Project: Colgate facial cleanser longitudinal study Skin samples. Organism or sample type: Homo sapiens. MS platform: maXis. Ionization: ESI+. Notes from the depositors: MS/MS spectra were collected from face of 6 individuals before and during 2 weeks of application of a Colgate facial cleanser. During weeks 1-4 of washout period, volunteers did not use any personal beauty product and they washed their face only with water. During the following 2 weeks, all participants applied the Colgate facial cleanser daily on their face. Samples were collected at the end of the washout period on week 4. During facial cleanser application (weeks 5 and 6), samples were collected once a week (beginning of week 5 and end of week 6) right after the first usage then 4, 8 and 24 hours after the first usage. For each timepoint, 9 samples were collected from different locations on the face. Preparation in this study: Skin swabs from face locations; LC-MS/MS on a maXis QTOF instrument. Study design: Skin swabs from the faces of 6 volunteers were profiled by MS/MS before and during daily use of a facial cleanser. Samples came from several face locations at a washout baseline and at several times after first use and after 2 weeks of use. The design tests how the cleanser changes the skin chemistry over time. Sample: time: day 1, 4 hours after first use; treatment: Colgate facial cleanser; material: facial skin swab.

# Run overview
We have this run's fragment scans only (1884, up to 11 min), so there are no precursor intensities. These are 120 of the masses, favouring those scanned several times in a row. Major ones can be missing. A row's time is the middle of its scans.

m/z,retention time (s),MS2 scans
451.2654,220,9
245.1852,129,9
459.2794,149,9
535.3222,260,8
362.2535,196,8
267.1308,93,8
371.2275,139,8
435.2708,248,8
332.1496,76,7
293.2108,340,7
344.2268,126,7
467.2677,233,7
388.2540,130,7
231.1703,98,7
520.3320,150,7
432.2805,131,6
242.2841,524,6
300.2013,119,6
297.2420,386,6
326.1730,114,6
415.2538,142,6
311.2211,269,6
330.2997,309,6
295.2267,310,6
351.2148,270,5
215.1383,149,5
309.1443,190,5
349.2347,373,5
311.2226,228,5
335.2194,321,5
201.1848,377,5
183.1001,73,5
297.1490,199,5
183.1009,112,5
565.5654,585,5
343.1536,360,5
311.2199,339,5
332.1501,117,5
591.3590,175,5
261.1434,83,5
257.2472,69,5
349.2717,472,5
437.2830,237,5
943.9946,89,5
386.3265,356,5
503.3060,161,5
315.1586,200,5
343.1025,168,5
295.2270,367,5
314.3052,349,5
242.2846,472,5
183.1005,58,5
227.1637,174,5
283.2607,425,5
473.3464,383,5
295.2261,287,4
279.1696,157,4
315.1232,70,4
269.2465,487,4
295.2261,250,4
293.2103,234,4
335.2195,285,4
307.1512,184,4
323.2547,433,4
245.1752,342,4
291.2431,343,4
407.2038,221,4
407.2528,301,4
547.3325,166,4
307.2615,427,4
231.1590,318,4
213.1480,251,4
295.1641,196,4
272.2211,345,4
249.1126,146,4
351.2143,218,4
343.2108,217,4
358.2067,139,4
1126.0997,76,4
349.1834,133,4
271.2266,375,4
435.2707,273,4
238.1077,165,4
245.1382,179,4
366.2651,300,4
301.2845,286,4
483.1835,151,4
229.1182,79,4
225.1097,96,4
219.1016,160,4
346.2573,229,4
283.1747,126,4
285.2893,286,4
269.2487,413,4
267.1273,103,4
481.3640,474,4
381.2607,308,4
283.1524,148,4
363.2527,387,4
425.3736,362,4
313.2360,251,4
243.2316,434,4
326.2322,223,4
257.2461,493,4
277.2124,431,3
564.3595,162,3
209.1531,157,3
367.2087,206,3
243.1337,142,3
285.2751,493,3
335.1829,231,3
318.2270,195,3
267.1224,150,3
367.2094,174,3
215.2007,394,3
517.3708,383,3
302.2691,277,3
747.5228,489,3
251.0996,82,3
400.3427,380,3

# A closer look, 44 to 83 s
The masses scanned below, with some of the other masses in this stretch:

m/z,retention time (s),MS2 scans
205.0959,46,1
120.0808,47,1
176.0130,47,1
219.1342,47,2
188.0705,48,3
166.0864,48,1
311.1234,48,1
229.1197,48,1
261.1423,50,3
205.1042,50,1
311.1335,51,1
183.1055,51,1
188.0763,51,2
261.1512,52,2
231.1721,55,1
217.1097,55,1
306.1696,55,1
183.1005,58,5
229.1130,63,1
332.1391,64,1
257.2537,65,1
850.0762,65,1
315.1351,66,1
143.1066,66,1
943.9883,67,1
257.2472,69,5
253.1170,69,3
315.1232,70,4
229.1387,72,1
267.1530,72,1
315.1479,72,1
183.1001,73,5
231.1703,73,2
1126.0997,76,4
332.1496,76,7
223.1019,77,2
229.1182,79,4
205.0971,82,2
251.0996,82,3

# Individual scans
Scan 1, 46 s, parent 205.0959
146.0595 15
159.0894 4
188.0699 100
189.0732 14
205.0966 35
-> Tentatively Tryptophan, NC(Cc1c[nH]c2ccccc12)C(=O)O (C11H12N2O2, [M+H]+). A better scan would help confirm this. (p = 0.68).
Ranked candidates for C11H12N2O2 [M+H]+:
  Tryptophan, NC(Cc1c[nH]c2ccccc12)C(=O)O, p=0.68
  not listed, p=0.32
Peak assignments:
  205.0966 C11H13N2O2+ precursor
  188.0699 C11H10NO2+ loss of NH3
  146.0595 C9H8NO+ loss of C2H5NO

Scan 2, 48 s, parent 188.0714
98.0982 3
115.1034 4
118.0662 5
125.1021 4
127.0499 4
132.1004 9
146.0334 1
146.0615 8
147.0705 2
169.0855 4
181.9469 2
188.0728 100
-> Appears at about the same time as scan 1, and the two masses fit one molecule, C11H12N2O2, as [M+H]+ there and [M+H-NH3]+ here. Going by this scan only: Neutral losses: C2H2O to 146.0615. Fragments with one fitting formula: 118.0662 C8H8N+.

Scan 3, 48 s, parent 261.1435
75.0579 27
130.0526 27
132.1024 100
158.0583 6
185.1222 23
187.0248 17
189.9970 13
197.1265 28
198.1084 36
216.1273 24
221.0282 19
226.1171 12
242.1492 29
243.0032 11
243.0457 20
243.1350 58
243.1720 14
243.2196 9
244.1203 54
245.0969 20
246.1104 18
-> Neutral losses: CH2O2 + H2O to 197.1265, C5H7NO3 to 132.1024. Fragments with one fitting formula: 132.1024 C6H14NO2+.

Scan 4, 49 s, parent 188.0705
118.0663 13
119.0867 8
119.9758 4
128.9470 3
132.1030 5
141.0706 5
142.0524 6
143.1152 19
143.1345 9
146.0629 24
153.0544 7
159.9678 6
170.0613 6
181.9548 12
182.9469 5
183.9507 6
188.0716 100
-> Appears at about the same time as scan 1, and together they fit one molecule, C11H12N2O2, as [M+H]+ there and [M+H-NH3]+ here. So this ion is probably C11H10NO2+.

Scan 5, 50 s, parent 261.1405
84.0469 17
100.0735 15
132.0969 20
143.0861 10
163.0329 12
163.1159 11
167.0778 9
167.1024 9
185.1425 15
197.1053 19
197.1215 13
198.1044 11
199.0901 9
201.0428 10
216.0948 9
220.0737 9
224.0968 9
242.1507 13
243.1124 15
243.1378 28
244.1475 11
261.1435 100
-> Neutral losses: C5H7NO3 to 132.0969. Fragments with one fitting formula: 143.0861 C11H11+.

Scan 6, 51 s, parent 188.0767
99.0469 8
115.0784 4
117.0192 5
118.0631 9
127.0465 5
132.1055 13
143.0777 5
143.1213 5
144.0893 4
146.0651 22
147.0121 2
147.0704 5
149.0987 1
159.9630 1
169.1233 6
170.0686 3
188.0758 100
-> Neutral losses: C2H2O to 146.0651.

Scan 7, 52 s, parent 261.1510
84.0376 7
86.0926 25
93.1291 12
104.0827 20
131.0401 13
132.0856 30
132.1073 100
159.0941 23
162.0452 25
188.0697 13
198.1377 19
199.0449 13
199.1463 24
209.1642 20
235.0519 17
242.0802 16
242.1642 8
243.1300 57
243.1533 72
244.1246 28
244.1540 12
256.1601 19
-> Neutral losses: NH3 to 244.1246, C5H7NO3 to 132.1073. Fragments with one fitting formula: 104.0827 C3H10N3O+.

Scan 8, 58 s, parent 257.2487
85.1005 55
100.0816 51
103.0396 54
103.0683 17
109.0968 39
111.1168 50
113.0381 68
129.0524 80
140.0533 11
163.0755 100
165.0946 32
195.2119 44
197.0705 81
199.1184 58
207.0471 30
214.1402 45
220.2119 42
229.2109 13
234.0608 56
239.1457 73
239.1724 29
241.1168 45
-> Fragments with one fitting formula: 111.1168 C8H15+, 85.1005 C6H13+.

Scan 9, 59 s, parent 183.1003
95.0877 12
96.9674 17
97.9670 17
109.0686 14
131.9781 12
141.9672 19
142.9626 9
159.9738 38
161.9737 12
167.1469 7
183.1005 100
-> Best ion formula, uncertain: C10H15O3+. A better scan would help confirm this.

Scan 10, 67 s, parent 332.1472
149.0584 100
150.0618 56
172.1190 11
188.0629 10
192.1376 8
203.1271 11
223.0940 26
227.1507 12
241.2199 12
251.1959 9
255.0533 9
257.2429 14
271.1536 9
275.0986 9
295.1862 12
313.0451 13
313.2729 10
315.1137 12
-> Best ion formula, uncertain: C18H22NO5+. Some main peaks are unassigned, so the spectrum may be mixed.

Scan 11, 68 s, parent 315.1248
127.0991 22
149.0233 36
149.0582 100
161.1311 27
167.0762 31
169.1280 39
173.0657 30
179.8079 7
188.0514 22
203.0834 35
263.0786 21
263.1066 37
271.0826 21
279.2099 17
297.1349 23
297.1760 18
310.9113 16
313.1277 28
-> Best ion formula, uncertain: C18H19O5+. A better scan would help confirm this. Some main peaks are unassigned, so the spectrum may be mixed.

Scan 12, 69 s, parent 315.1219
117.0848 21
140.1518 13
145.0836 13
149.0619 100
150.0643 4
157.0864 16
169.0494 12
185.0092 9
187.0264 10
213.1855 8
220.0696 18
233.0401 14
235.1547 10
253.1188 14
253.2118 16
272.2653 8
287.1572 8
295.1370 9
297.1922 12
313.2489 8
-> Best ion formula, uncertain: C18H19O5+. A better scan would help confirm this. Some main peaks are unassigned, so the spectrum may be mixed.

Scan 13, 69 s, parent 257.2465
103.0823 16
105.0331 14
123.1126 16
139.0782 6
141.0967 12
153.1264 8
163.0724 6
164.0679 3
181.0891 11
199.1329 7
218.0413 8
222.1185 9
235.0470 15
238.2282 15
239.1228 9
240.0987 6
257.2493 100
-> Best ion formula, uncertain: C16H33O2+. A better scan would help confirm this.

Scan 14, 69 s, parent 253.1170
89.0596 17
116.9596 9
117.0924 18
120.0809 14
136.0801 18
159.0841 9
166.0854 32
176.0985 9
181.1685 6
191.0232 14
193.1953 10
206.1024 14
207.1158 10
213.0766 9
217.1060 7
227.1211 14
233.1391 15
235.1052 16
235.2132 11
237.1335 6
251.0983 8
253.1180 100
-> Neutral losses: H2O to 235.1052. Fragments with one fitting formula: 120.0809 C8H10N+, 89.0596 C4H9O2+.

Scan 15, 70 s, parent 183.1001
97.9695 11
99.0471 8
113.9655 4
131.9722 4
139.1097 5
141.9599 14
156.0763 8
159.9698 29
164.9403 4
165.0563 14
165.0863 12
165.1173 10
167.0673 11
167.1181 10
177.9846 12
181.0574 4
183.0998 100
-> Best ion formula, uncertain: C10H15O3+. A better scan would help confirm this.

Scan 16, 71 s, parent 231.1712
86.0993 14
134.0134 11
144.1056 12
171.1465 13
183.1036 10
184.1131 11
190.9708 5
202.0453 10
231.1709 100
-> Ion formula C11H23N2O3+; adduct and structure open. A better scan would help confirm this.

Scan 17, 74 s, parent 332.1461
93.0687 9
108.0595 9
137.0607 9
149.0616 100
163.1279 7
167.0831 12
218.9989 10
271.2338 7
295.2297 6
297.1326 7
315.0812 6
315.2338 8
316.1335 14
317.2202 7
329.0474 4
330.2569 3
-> Best ion formula, uncertain: C18H22NO5+. A better scan would help confirm this. Some main peaks are unassigned, so the spectrum may be mixed.

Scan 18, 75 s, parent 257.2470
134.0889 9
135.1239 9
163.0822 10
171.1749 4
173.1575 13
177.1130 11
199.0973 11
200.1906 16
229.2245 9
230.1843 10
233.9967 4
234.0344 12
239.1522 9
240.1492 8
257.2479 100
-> Best ion formula, uncertain: C16H33O2+. A better scan would help confirm this.

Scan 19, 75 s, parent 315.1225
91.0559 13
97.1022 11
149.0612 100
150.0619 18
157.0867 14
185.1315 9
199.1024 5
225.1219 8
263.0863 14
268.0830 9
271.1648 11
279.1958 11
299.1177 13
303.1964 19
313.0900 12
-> C18H19O5+; most likely C18H18O5 as [M+H]+. No structure assigned. Some main peaks are unassigned, so the spectrum may be mixed.

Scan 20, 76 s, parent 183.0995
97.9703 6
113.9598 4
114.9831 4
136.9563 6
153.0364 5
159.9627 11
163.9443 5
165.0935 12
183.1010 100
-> Best ion formula, uncertain: C10H15O3+. A better scan would help confirm this.

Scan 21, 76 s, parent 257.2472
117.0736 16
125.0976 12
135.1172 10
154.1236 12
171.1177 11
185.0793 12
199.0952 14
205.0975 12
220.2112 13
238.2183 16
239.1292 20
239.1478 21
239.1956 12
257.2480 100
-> Best ion formula, uncertain: C16H33O2+. A better scan would help confirm this. Some main peaks are unassigned, so the spectrum may be mixed.

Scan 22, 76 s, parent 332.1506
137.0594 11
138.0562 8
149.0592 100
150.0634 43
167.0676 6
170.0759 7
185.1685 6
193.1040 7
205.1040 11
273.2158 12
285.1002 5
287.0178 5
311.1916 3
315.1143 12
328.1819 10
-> Ion formula C18H22NO5+; adduct and structure open. A better scan would help confirm this. (p = 0.94).
Peak assignments:
  149.0592 C9H9O2+
  137.0594 C8H9O2+

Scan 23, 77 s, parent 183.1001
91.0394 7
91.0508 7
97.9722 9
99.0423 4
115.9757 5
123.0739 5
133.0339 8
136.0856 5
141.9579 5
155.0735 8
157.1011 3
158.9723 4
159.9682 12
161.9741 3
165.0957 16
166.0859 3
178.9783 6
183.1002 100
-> Best ion formula, uncertain: C10H15O3+. A better scan would help confirm this.

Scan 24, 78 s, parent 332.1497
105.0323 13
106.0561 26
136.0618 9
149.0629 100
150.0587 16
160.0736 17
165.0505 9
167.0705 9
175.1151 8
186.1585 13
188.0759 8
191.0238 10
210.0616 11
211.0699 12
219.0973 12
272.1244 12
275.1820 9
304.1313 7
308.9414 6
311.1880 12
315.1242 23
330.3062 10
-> Best ion formula, uncertain: C18H22NO5+. Some main peaks are unassigned, so the spectrum may be mixed.

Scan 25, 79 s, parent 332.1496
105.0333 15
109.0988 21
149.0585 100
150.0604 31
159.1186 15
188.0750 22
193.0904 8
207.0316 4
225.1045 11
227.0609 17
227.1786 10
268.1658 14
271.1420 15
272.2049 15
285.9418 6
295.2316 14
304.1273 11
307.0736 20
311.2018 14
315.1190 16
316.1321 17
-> Best ion formula, uncertain: C18H22NO5+. Some main peaks are unassigned, so the spectrum may be mixed.

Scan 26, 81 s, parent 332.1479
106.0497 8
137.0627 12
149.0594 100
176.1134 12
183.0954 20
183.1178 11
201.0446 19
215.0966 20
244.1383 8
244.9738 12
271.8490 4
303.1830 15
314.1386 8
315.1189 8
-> Best ion formula, uncertain: C18H22NO5+. (p = 0.80).
Peak assignments:
  314.1386 C18H20NO4+ loss of H2O
  183.1178 C14H15+
  149.0594 C9H9O2+
  106.0497 C3H8NO3+

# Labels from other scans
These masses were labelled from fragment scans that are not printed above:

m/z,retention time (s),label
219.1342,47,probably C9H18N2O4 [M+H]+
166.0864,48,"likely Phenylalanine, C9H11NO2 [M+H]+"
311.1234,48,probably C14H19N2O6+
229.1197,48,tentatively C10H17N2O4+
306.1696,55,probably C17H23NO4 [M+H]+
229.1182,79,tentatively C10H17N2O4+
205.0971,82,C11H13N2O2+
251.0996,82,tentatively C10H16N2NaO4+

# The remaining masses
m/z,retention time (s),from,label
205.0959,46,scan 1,"tentatively Tryptophan, C11H12N2O2 [M+H]+"
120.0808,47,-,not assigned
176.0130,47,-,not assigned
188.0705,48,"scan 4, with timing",probably [M+H-NH3]+ of the molecule that gives 205.0959 (tentatively Tryptophan)
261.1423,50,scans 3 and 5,not assigned
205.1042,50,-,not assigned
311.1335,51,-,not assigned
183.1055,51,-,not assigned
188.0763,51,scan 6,not assigned
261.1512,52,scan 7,not assigned
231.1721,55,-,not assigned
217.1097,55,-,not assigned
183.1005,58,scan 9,tentatively C10H15O3+
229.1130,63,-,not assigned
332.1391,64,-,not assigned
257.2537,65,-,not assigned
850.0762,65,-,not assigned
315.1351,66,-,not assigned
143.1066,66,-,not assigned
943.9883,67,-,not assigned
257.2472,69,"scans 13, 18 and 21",tentatively C16H33O2+
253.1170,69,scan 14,not assigned
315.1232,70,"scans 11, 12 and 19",probably C18H18O5 [M+H]+ (the spectrum may be mixed)
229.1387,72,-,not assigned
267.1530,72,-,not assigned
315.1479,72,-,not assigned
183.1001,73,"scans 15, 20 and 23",tentatively C10H15O3+
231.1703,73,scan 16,probably C11H23N2O3+
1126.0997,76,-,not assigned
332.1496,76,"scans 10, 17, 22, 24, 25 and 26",tentatively C18H22NO5+ (the spectrum may be mixed)
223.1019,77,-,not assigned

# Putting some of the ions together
- At 46 s, 2 masses probably come from one molecule, tentatively Tryptophan (C11H12N2O2): 205.0959 [M+H]+ and 188.0705 [M+H-NH3]+.